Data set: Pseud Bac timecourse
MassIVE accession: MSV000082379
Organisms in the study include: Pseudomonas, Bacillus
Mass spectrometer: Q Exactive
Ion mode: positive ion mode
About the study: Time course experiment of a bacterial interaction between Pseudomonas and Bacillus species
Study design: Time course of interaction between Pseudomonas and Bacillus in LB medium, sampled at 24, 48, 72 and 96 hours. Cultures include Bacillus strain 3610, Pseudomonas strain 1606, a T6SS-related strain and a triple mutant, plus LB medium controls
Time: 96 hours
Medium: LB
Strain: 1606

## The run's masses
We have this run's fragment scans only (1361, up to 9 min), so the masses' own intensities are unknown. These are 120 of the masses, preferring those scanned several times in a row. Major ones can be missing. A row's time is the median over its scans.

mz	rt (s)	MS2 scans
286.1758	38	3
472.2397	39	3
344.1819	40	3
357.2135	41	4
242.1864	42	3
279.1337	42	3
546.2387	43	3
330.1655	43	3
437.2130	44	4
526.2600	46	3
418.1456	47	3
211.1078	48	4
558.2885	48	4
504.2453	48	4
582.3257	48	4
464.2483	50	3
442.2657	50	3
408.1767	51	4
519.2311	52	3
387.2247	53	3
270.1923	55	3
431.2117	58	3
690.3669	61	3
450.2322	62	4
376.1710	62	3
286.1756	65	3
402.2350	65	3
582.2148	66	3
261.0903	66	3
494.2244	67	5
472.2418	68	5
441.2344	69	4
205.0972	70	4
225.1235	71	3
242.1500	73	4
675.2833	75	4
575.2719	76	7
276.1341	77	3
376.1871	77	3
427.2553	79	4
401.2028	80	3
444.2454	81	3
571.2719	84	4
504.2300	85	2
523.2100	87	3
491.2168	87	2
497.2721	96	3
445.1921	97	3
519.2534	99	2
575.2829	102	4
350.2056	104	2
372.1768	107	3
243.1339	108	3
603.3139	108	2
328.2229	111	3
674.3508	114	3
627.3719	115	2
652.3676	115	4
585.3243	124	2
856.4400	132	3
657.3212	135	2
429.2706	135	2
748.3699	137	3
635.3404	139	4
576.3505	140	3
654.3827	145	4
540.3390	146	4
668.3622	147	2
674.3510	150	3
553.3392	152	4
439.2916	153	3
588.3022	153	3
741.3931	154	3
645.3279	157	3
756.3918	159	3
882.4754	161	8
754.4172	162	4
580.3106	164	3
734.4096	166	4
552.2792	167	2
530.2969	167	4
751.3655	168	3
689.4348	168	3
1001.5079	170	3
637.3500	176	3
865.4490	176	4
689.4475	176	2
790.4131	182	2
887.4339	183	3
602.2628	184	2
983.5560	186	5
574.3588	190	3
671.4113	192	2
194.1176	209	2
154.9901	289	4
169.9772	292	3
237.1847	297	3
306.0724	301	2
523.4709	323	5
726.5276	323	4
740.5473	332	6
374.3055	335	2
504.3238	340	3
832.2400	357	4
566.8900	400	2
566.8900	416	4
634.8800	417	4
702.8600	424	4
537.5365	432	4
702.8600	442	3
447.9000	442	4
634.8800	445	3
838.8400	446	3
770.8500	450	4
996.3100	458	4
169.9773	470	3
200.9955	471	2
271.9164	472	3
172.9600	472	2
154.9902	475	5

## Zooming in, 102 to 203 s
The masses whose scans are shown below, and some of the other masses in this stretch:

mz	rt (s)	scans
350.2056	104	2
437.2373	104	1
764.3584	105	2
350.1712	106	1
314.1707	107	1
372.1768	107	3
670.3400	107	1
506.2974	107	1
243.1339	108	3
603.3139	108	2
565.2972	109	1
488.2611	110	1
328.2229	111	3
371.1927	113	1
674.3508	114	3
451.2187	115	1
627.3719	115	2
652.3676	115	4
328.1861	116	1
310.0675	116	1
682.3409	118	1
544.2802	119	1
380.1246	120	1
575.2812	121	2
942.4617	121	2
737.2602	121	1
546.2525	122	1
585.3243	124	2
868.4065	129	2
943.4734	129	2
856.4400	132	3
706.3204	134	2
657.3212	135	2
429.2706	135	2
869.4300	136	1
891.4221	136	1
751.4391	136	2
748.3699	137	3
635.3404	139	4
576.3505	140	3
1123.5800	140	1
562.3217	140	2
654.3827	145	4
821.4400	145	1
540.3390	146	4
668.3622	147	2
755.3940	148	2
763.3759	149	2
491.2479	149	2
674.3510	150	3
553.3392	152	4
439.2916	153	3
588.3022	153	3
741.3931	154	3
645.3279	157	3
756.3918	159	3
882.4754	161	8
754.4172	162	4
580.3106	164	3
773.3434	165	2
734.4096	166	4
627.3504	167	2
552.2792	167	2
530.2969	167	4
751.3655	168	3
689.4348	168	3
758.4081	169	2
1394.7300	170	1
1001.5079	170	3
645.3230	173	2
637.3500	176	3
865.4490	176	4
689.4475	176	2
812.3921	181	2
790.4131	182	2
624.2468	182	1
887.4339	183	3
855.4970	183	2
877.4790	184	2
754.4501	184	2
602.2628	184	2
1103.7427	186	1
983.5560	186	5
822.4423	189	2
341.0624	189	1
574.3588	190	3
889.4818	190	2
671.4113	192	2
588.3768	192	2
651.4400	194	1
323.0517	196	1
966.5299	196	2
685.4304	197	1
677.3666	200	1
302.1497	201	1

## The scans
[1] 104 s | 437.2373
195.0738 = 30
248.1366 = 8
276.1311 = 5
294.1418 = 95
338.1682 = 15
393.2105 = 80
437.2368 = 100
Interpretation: C19H34N4NaO6+; most likely C19H34N4O6 as [M+Na]+. No structure assigned. (p = 1.00). Class: Polypeptides.
Structure candidates for C19H34N4O6 [M+Na]+, most likely first: CC(C)C(NC(=O)C(NC(=O)C1CCCN1C(=O)C(N)C(C)O)C(C)C)C(=O)O (in silico) 12%; CC(C)C(N)C(=O)N1CCCC1C(=O)NC(C(=O)NC(C(=O)O)C(C)C)C(C)O (in silico) 4%; none of these 84%
Assigned peaks: 195.0738 C7H12N2NaO3+; 248.1366 C11H19N3NaO2+; 276.1311 C12H19N3NaO3+; 294.1418 C12H21N3NaO4+; 338.1682 C14H25N3NaO5+ loss of C5H9NO; 393.2105 C17H30N4NaO5+ loss of C2H4O; 437.2368 precursor

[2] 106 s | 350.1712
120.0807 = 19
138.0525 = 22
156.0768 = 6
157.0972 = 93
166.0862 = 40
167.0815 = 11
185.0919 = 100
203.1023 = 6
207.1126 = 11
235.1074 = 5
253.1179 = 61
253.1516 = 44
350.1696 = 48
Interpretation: Ion formula C17H24N3O5+; adduct and structure open. (p = 1.00).
Assigned peaks: 120.0807 C8H10N+; 156.0768 C6H10N3O2+; 157.0972 C7H13N2O2+; 166.0862 C9H12NO2+; 167.0815 C8H11N2O2+; 185.0919 C8H13N2O3+; 203.1023 C8H15N2O4+; 207.1126 C11H15N2O2+; 235.1074 C12H15N2O3+; 253.1179 C12H17N2O4+ loss of C5H7NO; 350.1696 precursor

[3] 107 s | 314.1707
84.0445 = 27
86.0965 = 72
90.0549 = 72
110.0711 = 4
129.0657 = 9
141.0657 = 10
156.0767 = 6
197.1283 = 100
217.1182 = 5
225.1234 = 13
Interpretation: Ion formula C14H24N3O5+; adduct and structure open. (p = 1.00).
Assigned peaks: 84.0445 C4H6NO+; 86.0965 C5H12N+; 90.0549 C3H8NO2+; 110.0711 C5H8N3+; 129.0657 C5H9N2O2+; 141.0657 C6H9N2O2+; 156.0767 C6H10N3O2+; 197.1283 C10H17N2O2+; 217.1182 C9H17N2O4+ loss of C5H7NO; 225.1234 C11H17N2O3+ loss of C3H7NO2

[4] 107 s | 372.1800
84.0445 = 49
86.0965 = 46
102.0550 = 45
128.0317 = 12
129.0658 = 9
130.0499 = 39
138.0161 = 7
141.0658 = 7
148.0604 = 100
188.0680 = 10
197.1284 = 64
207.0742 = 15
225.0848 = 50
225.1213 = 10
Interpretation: Fragments with one fitting formula: 141.0658 C6H9N2O2+, 130.0499 C5H8NO3+, 129.0658 C5H9N2O2+, 102.0550 C4H8NO2+, 86.0965 C5H12N+, 84.0445 C4H6NO+. Often a marker: 86.0965 (leucine or isoleucine immonium), 84.0445 (glutamate or glutamine fragment); isomers are possible. Formula: undetermined. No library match.

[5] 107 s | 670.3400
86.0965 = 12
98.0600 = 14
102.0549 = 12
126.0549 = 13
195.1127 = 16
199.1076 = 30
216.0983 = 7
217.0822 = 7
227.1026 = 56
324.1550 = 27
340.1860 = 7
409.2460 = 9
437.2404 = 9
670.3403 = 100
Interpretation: C29H48N7O11+; most likely C29H47N7O11 as [M+H]+. No structure assigned. (p = 0.95). Class: Polypeptides.
Assigned peaks: 86.0965 C5H12N+; 98.0600 C5H8NO+; 102.0549 C4H8NO2+; 126.0549 C6H8NO2+; 195.1127 C10H15N2O2+; 199.1076 C9H15N2O3+; 227.1026 C10H15N2O4+; 340.1860 C16H26N3O5+; 670.3403 precursor

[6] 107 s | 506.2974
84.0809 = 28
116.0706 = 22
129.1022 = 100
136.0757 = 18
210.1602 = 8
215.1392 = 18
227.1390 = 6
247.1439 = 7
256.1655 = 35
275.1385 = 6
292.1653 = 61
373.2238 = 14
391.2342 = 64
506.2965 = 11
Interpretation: C25H40N5O6+; most likely C25H39N5O6 as [M+H]+. No structure assigned. (p = 1.00).
Structure candidates for C25H39N5O6 [M+H]+, most likely first: CC(C)C(NC(=O)C(CCCCN)NC(=O)C(N)Cc1ccc(O)cc1)C(=O)N1CCCC1C(=O)O (in silico) 22%; none of these 78%
Assigned peaks: 84.0809 C5H10N+; 116.0706 C5H10NO2+; 129.1022 C6H13N2O+; 136.0757 C8H10NO+; 210.1602 C11H20N3O+; 215.1392 C10H19N2O3+; 227.1390 C11H19N2O3+; 247.1439 C14H19N2O2+; 256.1655 C12H22N3O3+; 275.1385 C15H19N2O3+; 292.1653 C15H22N3O3+; 373.2238 C20H29N4O3+; 391.2342 C20H31N4O4+; 506.2965 precursor

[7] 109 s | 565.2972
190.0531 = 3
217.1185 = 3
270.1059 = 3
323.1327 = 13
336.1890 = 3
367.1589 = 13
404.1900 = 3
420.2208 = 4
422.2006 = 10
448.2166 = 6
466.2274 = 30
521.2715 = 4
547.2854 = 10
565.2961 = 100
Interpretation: C24H42N6NaO8+; most likely C24H42N6O8 as [M+Na]+. No structure assigned. (p = 0.94).
Assigned peaks: 270.1059 C9H17N3NaO5+; 404.1900 C17H27N5NaO5+; 420.2208 C18H31N5NaO5+; 422.2006 C17H29N5NaO6+; 448.2166 C19H31N5NaO6+; 547.2854 C24H40N6NaO7+ loss of H2O; 565.2961 precursor

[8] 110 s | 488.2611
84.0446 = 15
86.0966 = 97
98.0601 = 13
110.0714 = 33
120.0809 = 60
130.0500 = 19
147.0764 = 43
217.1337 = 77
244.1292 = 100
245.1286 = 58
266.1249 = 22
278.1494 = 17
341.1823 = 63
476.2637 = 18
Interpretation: Fragments with one fitting formula: 147.0764 C5H11N2O3+, 130.0500 C5H8NO3+, 120.0809 C8H10N+, 98.0601 C5H8NO+, 86.0966 C5H12N+, 84.0446 C4H6NO+. Often a marker: 120.0809 (phenylalanine immonium), 86.0966 (leucine or isoleucine immonium); isomers are possible. Formula: undetermined. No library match.

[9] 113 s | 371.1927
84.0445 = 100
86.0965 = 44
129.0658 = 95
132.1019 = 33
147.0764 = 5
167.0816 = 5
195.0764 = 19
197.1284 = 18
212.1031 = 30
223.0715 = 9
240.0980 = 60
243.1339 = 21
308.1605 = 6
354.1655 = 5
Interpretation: C16H27N4O6+; most likely C16H26N4O6 as [M+H]+. No structure assigned. (p = 0.82).
Structure candidates for C16H26N4O6 [M+H]+, most likely first: CC(C)CC(NC(=O)C(CCC(N)=O)NC(=O)C1CCC(=O)N1)C(=O)O (in silico) 9%; CCC(C)C(NC(=O)C(CCC(N)=O)NC(=O)C1CCC(=O)N1)C(=O)O (in silico) 3%; none of these 88%
Assigned peaks: 84.0445 C4H6NO+; 86.0965 C5H12N+; 129.0658 C5H9N2O2+; 132.1019 C6H14NO2+; 147.0764 C5H11N2O3+; 167.0816 C8H11N2O2+; 195.0764 C9H11N2O3+; 197.1284 C10H17N2O2+; 212.1031 C9H14N3O3+; 223.0715 C10H11N2O4+; 240.0980 C10H14N3O4+; 243.1339 C11H19N2O4+; 308.1605 C15H22N3O4+ loss of CH5NO2; 354.1655 C16H24N3O6+ loss of NH3

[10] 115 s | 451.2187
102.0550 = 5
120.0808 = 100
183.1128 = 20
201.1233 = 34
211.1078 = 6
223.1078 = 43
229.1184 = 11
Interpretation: Ion formula C21H31N4O7+; adduct and structure open. (p = 1.00). Class: Polypeptides.
Assigned peaks: 102.0550 C4H8NO2+; 120.0808 C8H10N+; 183.1128 C9H15N2O2+; 201.1233 C9H17N2O3+; 211.1078 C10H15N2O3+; 223.1078 C11H15N2O3+; 229.1184 C10H17N2O4+

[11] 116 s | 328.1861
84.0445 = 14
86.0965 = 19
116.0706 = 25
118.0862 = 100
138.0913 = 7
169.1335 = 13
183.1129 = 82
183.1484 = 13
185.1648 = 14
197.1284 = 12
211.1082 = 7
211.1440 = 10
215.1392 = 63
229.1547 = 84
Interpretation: C15H26N3O5+; most likely C15H25N3O5 as [M+H]+. No structure assigned. (p = 0.91).
Structure candidates, most likely first: CC(C)C(NC(=O)C(NC(=O)C1CCC(=O)N1)C(C)C)C(=O)O as [M+H]+ (in silico) 19%; Glu-Val-Val, CC(C)C(NC(=O)C(NC(=O)C(N)CCC(=O)O)C(C)C)C(=O)O as [M+H-H2O]+ 3%; none of these 78%
Assigned peaks: 84.0445 C4H6NO+; 86.0965 C5H12N+; 116.0706 C5H10NO2+; 118.0862 C5H12NO2+; 138.0913 C8H12NO+; 169.1335 C9H17N2O+; 183.1129 C9H15N2O2+; 183.1484 C10H19N2O+; 185.1648 C10H21N2O+; 197.1284 C10H17N2O2+; 211.1082 C10H15N2O3+; 211.1440 C11H19N2O2+; 215.1392 C10H19N2O3+; 229.1547 C11H21N2O3+ loss of C4H5NO2

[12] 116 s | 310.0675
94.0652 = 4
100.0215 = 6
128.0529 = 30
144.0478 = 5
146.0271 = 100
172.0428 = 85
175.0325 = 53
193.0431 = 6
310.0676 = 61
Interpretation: Formula only (level 4): C13H15N3O2S2, [M+H]+.
Assigned peaks: 94.0652 C6H8N+; 100.0215 C4H6NS+; 128.0529 C6H10NS+; 144.0478 C6H10NOS+; 146.0271 C5H8NO2S+; 172.0428 C7H10NO2S+; 175.0325 C9H7N2S+; 193.0431 C9H9N2OS+; 310.0676 precursor

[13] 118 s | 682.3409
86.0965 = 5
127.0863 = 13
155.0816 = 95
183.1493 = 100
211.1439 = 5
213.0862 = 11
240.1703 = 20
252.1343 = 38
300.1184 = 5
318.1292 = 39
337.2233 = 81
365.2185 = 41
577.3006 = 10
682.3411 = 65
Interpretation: C30H48N7O11+; most likely C30H47N7O11 as [M+H]+. No structure assigned. (p = 0.98).
Assigned peaks: 86.0965 C5H12N+; 127.0863 C6H11N2O+; 155.0816 C7H11N2O2+; 183.1493 C10H19N2O+; 211.1439 C11H19N2O2+; 213.0862 C9H13N2O4+; 240.1703 C12H22N3O2+; 252.1343 C12H18N3O3+; 300.1184 C12H18N3O6+; 577.3006 C27H41N6O8+; 682.3411 precursor

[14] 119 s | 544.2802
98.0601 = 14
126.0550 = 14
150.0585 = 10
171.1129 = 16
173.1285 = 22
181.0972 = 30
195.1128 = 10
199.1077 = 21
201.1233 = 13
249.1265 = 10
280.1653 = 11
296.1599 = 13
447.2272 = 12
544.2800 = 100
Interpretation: C24H42N5O7S+; most likely C24H41N5O7S as [M+H]+. No structure assigned. (p = 0.99). Class: Polypeptides.
Structure candidates for C24H41N5O7S [M+H]+, most likely first: CSCCC(NC(=O)C(NC(=O)C(NC(=O)C1CCCN1C(=O)C1CCCN1)C(C)O)C(C)C)C(=O)O (in silico) 22%; none of these 78%
Assigned peaks: 98.0601 C5H8NO+; 126.0550 C6H8NO2+; 150.0585 C5H12NO2S+; 171.1129 C8H15N2O2+; 173.1285 C8H17N2O2+; 181.0972 C9H13N2O2+; 195.1128 C10H15N2O2+; 199.1077 C9H15N2O3+; 201.1233 C9H17N2O3+; 280.1653 C14H22N3O3+; 296.1599 C14H22N3O4+; 447.2272 C19H35N4O6S+ loss of C5H7NO; 544.2800 precursor

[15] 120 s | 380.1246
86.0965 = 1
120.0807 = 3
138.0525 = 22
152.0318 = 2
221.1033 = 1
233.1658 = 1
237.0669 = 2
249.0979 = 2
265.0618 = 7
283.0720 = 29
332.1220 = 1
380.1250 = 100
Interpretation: C15H23N3NaO5S+; most likely C15H23N3O5S as [M+Na]+. No structure assigned. (p = 0.99).
Structure candidates for C15H23N3O5S [M+Na]+, most likely first: CSCCC(NC(=O)C1CCC(=O)N1)C(=O)N1CCCC1C(=O)O (in silico) 20%; none of these 80%
Assigned peaks: 86.0965 C5H12N+; 120.0807 C8H10N+; 138.0525 C5H9NNaO2+; 152.0318 C5H7NNaO3+; 233.1658 C14H21N2O+; 237.0669 C9H14N2NaO2S+; 265.0618 C10H14N2NaO3S+; 283.0720 C10H16N2NaO4S+ loss of C5H7NO; 332.1220 C14H19N3NaO5+ loss of CH4S; 380.1250 precursor

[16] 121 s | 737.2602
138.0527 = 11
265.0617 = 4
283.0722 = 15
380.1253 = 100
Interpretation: Comes out with scan 15, and together they fit one molecule, C15H23N3O5S, as [M+Na]+ there and [2M+Na]+ here. So this ion is probably C30H46N6NaO10S2+.
Assigned peaks: 138.0527 C5H9NNaO2+

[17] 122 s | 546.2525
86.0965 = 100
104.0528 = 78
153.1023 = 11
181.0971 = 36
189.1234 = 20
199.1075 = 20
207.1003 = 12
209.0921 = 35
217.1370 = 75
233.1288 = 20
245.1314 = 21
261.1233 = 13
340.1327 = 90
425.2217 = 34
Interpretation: Fragments with one fitting formula: 153.1023 C8H13N2O+, 86.0965 C5H12N+. Often a marker: 86.0965 (leucine or isoleucine immonium); isomers are possible. Formula: undetermined. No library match.

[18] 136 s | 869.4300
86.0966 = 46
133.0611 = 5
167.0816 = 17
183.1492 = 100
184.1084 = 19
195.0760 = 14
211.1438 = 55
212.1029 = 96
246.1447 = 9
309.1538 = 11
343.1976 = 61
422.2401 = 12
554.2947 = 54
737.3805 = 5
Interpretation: Fragments with one fitting formula: 167.0816 C8H11N2O2+, 86.0966 C5H12N+. Often a marker: 86.0966 (leucine or isoleucine immonium); isomers are possible. Formula: undetermined. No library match.

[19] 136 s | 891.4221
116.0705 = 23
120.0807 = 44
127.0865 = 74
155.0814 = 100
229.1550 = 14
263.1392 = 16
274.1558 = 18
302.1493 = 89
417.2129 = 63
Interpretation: Fragments with one fitting formula: 155.0814 C7H11N2O2+, 120.0807 C8H10N+, 116.0705 C5H10NO2+. Often a marker: 120.0807 (phenylalanine immonium); isomers are possible. Formula: undetermined. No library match.

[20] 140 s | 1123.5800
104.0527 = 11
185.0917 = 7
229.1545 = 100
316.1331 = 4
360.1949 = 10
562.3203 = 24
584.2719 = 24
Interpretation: C48H87N10O16S2+; most likely C24H43N5O8S as [2M+H]+. No structure assigned. This ion alone may not settle the call. (p = 0.80).
Assigned peaks: 104.0527 C4H10NS+; 185.0917 C8H13N2O3+; 229.1545 C11H21N2O3+

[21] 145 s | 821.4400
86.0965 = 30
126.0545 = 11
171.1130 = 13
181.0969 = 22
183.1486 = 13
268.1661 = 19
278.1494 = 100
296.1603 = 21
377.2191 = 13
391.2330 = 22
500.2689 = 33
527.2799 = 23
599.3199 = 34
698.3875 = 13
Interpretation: Fragments with one fitting formula: 171.1130 C8H15N2O2+, 86.0965 C5H12N+. Often a marker: 86.0965 (leucine or isoleucine immonium); isomers are possible. Formula: undetermined. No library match.

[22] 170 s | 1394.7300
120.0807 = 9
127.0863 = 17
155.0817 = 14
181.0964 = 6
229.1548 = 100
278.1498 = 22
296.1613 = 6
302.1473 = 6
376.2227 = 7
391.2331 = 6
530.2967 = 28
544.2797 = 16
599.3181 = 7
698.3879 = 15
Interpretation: Fragments with one fitting formula: 155.0817 C7H11N2O2+, 120.0807 C8H10N+. Formula: undetermined. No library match.

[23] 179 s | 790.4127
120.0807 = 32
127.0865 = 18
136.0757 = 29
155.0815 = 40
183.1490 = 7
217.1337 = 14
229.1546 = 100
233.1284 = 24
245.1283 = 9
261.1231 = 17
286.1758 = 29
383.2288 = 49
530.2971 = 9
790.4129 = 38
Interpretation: Likely CCC(C)C(NC(=O)C1CCCN1C(=O)CNC(=O)C1CCCN1C(=O)C(Cc1ccccc1)NC(=O)C1CCCN1C(=O)C(N)Cc1ccc(O)cc1)C(=O)O or a close isomer (C41H55N7O9, [M+H]+). (p = 0.72).
Assigned peaks: 120.0807 C8H10N+; 127.0865 C6H11N2O+; 136.0757 C8H10NO+; 155.0815 C7H11N2O2+; 183.1490 C10H19N2O+; 217.1337 C13H17N2O+; 229.1546 C11H21N2O3+; 233.1284 C13H17N2O2+; 245.1283 C14H17N2O2+; 261.1231 C14H17N2O3+; 286.1758 C13H24N3O4+; 530.2971 C27H40N5O6+; 790.4129 precursor

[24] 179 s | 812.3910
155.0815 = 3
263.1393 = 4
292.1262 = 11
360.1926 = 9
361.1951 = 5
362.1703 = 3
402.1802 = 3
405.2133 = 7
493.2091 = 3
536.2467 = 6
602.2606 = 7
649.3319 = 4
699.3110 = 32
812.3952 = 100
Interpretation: Comes out with scan 23, and together they fit one molecule, C41H55N7O9, as [M+H]+ there and [M+Na]+ here. Tentatively CCC(C)C(NC(=O)C1CCCN1C(=O)CNC(=O)C1CCCN1C(=O)C(Cc1ccccc1)NC(=O)C1CCCN1C(=O)C(N)Cc1ccc(O)cc1)C(=O)O or a related isomer (C41H55N7O9, [M+Na]+). (p = 0.52).
Assigned peaks: 155.0815 C7H11N2O2+; 812.3952 precursor

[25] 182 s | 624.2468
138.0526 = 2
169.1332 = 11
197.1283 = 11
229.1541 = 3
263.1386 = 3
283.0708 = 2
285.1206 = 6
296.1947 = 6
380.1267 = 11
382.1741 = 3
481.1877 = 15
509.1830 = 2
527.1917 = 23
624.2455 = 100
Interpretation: C29H39N5NaO7S+; most likely C29H39N5O7S as [M+Na]+. No structure assigned. (p = 0.94).
Structure candidates for C29H39N5O7S [M+Na]+, most likely first: CSCCC(NC(=O)C1CCC(=O)N1)C(=O)N1CCCC1C(=O)NC(Cc1ccccc1)C(=O)N1CCCC1C(=O)O (in silico) 18%; none of these 82%
Assigned peaks: 138.0526 C5H9NNaO2+; 169.1332 C9H17N2O+; 197.1283 C10H17N2O2+; 229.1541 C11H21N2O3+; 263.1386 C14H19N2O3+; 296.1947 C13H27N3NaO3+; 481.1877 C23H30N4NaO4S+; 624.2455 precursor

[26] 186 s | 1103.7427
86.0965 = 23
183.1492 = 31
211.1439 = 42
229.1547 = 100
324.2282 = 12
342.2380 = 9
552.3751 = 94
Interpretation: Ion formula C56H99N10O12+; adduct and structure open. (p = 0.95).
Assigned peaks: 86.0965 C5H12N+; 183.1492 C10H19N2O+; 211.1439 C11H19N2O2+; 229.1547 C11H21N2O3+; 324.2282 C17H30N3O3+; 342.2380 C17H32N3O4+

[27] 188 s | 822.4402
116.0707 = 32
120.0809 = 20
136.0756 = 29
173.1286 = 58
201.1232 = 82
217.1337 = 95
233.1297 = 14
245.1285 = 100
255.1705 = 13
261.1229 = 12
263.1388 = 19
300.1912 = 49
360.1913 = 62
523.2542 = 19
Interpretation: C42H60N7O10+; most likely C42H59N7O10 as [M+H]+. No structure assigned. (p = 0.97). Class: Carboxylic acids and derivatives.
Structure candidates for C42H59N7O10 [M+H]+, most likely first: CC(C)CC(NC(=O)C(N)CO)C(=O)NC(C(=O)NC(Cc1ccc(O)cc1)C(=O)N1CCCC1C(=O)NC(Cc1ccccc1)C(=O)N1CCCC1C(=O)O)C(C)C (in silico) 8%; CCC(C)C(NC(=O)C(N)CO)C(=O)NC(C(=O)NC(Cc1ccc(O)cc1)C(=O)N1CCCC1C(=O)NC(Cc1ccccc1)C(=O)N1CCCC1C(=O)O)C(C)C (in silico) 3%; none of these 89%
Assigned peaks: 116.0707 C5H10NO2+; 120.0809 C8H10N+; 136.0756 C8H10NO+; 173.1286 C8H17N2O2+; 201.1232 C9H17N2O3+; 217.1337 C13H17N2O+; 245.1285 C14H17N2O2+; 255.1705 C13H23N2O3+; 261.1229 C14H17N2O3+; 263.1388 C14H19N2O3+; 300.1912 C14H26N3O4+

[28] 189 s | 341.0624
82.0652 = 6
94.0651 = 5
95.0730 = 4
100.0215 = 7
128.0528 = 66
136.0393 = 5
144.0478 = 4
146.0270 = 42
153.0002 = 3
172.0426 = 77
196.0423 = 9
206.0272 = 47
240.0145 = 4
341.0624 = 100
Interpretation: C14H17N2O4S2+; most likely C14H16N2O4S2 as [M+H]+. No structure assigned. (p = 0.99). Class: Carboxylic acids and derivatives.
Assigned peaks: 82.0652 C5H8N+; 94.0651 C6H8N+; 100.0215 C4H6NS+; 128.0528 C6H10NS+; 136.0393 C7H6NO2+; 144.0478 C6H10NOS+; 146.0270 C5H8NO2S+; 153.0002 C7H5O2S+; 172.0426 C7H10NO2S+; 196.0423 C9H10NO2S+; 206.0272 C10H8NO2S+; 240.0145 C10H10NO2S2+; 341.0624 precursor

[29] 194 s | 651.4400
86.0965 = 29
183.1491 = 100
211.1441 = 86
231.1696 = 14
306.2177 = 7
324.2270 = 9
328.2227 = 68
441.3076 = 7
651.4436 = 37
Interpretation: C33H59N6O7+; most likely C33H58N6O7 as [M+H]+. No structure assigned. (p = 0.99).
Assigned peaks: 86.0965 C5H12N+; 183.1491 C10H19N2O+; 211.1441 C11H19N2O2+; 231.1696 C11H23N2O3+; 306.2177 C17H28N3O2+; 328.2227 C16H30N3O4+; 441.3076 C22H41N4O5+; 651.4436 precursor

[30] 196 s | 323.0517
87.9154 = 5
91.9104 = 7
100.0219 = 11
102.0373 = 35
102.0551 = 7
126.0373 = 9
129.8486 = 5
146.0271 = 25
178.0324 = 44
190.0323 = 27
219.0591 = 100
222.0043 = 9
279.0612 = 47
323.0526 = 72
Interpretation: Likely CN1C(C(=O)O)CSC1c1csc(-c2ccccc2O)n1 (C14H14N2O3S2, [M+H]+). (p = 0.72). Class: Carboxylic acids and derivatives.
Structure candidates for C14H14N2O3S2 [M+H]+, most likely first: CN1C(C(=O)O)CSC1c1csc(-c2ccccc2O)n1 72%; none of these 28%
Assigned peaks: 100.0219 C4H6NS+; 102.0373 C4H8NS+; 102.0551 C4H8NO2+; 126.0373 C6H8NS+; 146.0271 C5H8NO2S+ (*C1SCC(C(=O)O)N1C); 178.0324 C9H8NOS+ (*c1csc(-c2ccccc2O)n1); 190.0323 C10H8NOS+; 219.0591 C11H11N2OS+; 222.0043 C10H8NOS2+; 279.0612 C13H15N2OS2+ loss of CO2; 323.0526 precursor

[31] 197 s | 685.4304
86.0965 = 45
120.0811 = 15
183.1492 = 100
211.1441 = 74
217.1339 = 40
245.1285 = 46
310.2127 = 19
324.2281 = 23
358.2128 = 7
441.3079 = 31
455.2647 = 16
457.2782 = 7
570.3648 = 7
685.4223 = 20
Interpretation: C36H57N6O7+; most likely C36H56N6O7 as [M+H]+. No structure assigned. (p = 0.97). Class: Polypeptides.
Assigned peaks: 86.0965 C5H12N+; 120.0811 C8H10N+; 183.1492 C10H19N2O+; 211.1441 C11H19N2O2+; 217.1339 C13H17N2O+; 245.1285 C14H17N2O2+; 310.2127 C16H28N3O3+; 324.2281 C17H30N3O3+; 358.2128 C20H28N3O3+; 441.3079 C22H41N4O5+; 455.2647 C25H35N4O4+; 570.3648 C31H48N5O5+; 685.4223 precursor

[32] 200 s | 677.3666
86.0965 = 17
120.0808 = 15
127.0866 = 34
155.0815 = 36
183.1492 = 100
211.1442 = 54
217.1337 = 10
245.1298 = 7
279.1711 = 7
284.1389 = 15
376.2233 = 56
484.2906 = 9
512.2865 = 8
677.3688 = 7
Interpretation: C36H49N6O7+; most likely C36H48N6O7 as [M+H]+. No structure assigned. (p = 0.99). Class: Polypeptides.
Assigned peaks: 86.0965 C5H12N+; 120.0808 C8H10N+; 127.0866 C6H11N2O+; 155.0815 C7H11N2O2+; 183.1492 C10H19N2O+; 211.1442 C11H19N2O2+; 217.1337 C13H17N2O+; 279.1711 C15H23N2O3+; 284.1389 C16H18N3O2+; 376.2233 C20H30N3O4+; 484.2906 C26H38N5O4+; 512.2865 C27H38N5O5+; 677.3688 precursor

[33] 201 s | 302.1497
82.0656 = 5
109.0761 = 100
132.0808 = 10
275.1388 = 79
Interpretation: C16H20N3O3+; most likely C16H19N3O3 as [M+H]+. No structure assigned. (p = 0.96). Class: Carboxylic acids and derivatives.
Structure candidates for C16H19N3O3 [M+H]+, most likely first: N#CCN1CCCC1C(=O)NC(Cc1ccccc1)C(=O)O (in silico) 20%; none of these 80%
Assigned peaks: 82.0656 C5H8N+; 109.0761 C6H9N2+; 132.0808 C9H10N+; 275.1388 C15H19N2O3+ loss of HCN

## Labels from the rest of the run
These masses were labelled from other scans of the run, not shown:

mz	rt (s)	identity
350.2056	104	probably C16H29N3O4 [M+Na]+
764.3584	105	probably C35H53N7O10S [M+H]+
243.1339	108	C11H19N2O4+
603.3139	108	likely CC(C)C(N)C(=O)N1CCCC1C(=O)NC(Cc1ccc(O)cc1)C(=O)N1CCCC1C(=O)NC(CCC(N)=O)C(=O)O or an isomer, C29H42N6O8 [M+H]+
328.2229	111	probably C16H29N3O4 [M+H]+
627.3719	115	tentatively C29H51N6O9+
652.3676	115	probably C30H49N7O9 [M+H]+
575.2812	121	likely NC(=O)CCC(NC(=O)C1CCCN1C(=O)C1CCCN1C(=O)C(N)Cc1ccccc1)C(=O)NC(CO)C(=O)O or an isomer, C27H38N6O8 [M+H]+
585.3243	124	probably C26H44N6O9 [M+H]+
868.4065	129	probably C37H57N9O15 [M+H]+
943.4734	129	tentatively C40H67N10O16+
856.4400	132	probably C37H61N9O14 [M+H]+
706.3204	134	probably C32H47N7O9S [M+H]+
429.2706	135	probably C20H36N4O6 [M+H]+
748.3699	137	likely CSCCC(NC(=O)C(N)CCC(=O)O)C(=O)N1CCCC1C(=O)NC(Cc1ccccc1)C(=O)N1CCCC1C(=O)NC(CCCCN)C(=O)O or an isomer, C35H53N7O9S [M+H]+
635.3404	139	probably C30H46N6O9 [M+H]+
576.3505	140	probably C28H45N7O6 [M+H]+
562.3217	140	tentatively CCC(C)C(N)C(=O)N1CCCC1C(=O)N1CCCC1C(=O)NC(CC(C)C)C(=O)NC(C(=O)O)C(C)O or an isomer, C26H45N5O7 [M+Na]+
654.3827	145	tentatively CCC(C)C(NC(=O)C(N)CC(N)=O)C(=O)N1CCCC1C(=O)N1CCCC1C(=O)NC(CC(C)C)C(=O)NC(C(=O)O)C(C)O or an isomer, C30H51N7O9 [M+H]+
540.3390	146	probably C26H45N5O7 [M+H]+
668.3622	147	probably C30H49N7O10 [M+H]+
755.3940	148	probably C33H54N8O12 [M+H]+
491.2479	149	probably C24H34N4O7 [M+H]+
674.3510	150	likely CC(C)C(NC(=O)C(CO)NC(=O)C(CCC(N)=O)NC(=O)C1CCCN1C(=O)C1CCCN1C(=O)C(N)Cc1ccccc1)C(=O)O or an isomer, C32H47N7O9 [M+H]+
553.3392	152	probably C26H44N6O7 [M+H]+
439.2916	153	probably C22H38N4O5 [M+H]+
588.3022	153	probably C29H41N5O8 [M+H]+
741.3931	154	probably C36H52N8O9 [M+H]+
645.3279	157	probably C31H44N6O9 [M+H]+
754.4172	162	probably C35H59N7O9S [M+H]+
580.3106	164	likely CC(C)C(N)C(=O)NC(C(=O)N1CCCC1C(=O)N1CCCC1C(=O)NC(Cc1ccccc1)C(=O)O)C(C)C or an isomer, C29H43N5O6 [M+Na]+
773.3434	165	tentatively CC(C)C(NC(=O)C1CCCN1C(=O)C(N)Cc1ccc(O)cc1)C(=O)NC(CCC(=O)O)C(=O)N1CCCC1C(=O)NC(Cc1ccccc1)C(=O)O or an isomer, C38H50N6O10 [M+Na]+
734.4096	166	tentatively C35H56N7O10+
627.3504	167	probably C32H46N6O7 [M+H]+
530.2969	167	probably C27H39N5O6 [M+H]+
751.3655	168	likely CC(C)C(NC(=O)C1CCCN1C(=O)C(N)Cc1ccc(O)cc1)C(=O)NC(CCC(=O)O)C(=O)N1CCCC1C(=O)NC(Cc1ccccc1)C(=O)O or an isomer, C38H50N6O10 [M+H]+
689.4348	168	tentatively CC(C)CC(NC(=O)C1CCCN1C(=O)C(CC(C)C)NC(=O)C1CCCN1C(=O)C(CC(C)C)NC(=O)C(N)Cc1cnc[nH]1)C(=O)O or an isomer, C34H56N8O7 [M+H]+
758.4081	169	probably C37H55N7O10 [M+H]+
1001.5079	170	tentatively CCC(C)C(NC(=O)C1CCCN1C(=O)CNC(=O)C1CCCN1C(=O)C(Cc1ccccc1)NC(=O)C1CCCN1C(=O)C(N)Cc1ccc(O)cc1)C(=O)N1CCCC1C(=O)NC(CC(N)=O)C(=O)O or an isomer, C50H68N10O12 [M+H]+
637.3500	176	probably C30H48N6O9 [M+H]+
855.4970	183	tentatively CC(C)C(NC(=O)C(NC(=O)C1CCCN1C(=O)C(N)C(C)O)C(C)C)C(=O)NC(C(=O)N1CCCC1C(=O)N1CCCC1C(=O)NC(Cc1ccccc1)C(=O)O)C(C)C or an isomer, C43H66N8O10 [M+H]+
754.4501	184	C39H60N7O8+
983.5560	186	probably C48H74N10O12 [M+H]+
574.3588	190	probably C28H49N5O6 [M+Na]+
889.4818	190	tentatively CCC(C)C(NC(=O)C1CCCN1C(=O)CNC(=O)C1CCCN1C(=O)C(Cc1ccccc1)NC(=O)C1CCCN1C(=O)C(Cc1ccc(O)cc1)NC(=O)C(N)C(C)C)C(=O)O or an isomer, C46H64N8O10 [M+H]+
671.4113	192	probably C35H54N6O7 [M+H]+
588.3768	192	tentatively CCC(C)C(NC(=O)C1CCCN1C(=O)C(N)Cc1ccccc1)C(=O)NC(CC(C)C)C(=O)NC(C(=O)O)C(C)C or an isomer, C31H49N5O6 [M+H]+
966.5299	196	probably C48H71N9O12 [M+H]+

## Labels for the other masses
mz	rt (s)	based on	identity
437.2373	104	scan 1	probably C19H34N4O6 [M+Na]+
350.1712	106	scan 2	C17H24N3O5+
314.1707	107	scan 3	C14H24N3O5+
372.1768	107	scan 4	no label
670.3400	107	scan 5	probably C29H47N7O11 [M+H]+
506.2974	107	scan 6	probably C25H39N5O6 [M+H]+
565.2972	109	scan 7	probably C24H42N6O8 [M+Na]+
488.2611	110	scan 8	no label
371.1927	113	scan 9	probably C16H26N4O6 [M+H]+
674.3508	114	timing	probably [M+Na]+ of the molecule that gives 652.3676 (C30H49N7O9)
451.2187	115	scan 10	C21H31N4O7+
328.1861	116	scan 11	probably C15H25N3O5 [M+H]+
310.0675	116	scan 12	probably C13H15N3O2S2 [M+H]+
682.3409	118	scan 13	probably C30H47N7O11 [M+H]+
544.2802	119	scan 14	probably C24H41N5O7S [M+H]+
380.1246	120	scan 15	probably C15H23N3O5S [M+Na]+
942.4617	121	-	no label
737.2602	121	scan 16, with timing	probably [2M+Na]+ of the molecule that gives 380.1246 (C15H23N3O5S)
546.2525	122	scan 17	no label
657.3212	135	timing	probably [M+Na]+ of the molecule that gives 635.3404 (C30H46N6O9)
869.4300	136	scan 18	no label
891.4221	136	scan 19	no label
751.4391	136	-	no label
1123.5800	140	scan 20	probably C24H43N5O8S [2M+H]+
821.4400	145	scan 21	no label
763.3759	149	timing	probably [M+Na]+ of the molecule that gives 741.3931 (C36H52N8O9)
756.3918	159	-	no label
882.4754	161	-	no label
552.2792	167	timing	probably [M+Na]+ of the molecule that gives 530.2969 (C27H39N5O6)
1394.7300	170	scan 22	no label
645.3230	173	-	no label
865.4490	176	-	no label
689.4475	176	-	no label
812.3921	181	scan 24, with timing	probably [M+Na]+ of the molecule that gives 790.4131 (C41H55N7O9)
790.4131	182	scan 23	likely CCC(C)C(NC(=O)C1CCCN1C(=O)CNC(=O)C1CCCN1C(=O)C(Cc1ccccc1)NC(=O)C1CCCN1C(=O)C(N)Cc1ccc(O)cc1)C(=O)O or an isomer, C41H55N7O9 [M+H]+
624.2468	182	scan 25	probably C29H39N5O7S [M+Na]+
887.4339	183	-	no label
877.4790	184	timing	probably [M+Na]+ of the molecule that gives 855.4970 (C43H66N8O10)
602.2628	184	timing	probably [M+H]+ of the molecule that gives 624.2468 (C29H39N5O7S)
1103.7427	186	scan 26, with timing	probably [2M+H]+ of the molecule that gives 574.3588 (C28H49N5O6)
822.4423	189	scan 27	probably C42H59N7O10 [M+H]+
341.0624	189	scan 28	probably C14H16N2O4S2 [M+H]+
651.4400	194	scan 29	probably C33H58N6O7 [M+H]+
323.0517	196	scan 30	likely CN1C(C(=O)O)CSC1c1csc(-c2ccccc2O)n1, C14H14N2O3S2 [M+H]+
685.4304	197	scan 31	probably C36H56N6O7 [M+H]+
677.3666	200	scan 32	probably C36H48N6O7 [M+H]+
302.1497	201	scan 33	probably C16H19N3O3 [M+H]+

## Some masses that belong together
- At 115 s, 2 masses probably come from one molecule, C30H49N7O9: 652.3676 [M+H]+ and 674.3508 [M+Na]+.
- At 120 s, 2 masses probably come from one molecule, C15H23N3O5S: 380.1246 [M+Na]+ and 737.2602 [2M+Na]+.
- At 139 s, 2 masses probably come from one molecule, C30H46N6O9: 635.3404 [M+H]+ and 657.3212 [M+Na]+.
- At 154 s, 2 masses probably come from one molecule, C36H52N8O9: 741.3931 [M+H]+ and 763.3759 [M+Na]+.
- At 167 s, 2 masses probably come from one molecule, C27H39N5O6: 530.2969 [M+H]+ and 552.2792 [M+Na]+.
- At 182 s, 2 masses probably come from one molecule, likely CCC(C)C(NC(=O)C1CCCN1C(=O)CNC(=O)C1CCCN1C(=O)C(Cc1ccccc1)NC(=O)C1CCCN1C(=O)C(N)Cc1ccc(O)cc1)C(=O)O or an isomer (C41H55N7O9): 790.4131 [M+H]+ and 812.3921 [M+Na]+.
- At 182 s, 2 masses probably come from one molecule, C29H39N5O7S: 624.2468 [M+Na]+ and 602.2628 [M+H]+.
- At 183 s, 2 masses probably come from one molecule, tentatively CC(C)C(NC(=O)C(NC(=O)C1CCCN1C(=O)C(N)C(C)O)C(C)C)C(=O)NC(C(=O)N1CCCC1C(=O)N1CCCC1C(=O)NC(Cc1ccccc1)C(=O)O)C(C)C or an isomer (C43H66N8O10): 855.4970 [M+H]+ and 877.4790 [M+Na]+.
- At 190 s, 2 masses probably come from one molecule, C28H49N5O6: 574.3588 [M+Na]+ and 1103.7427 [2M+H]+.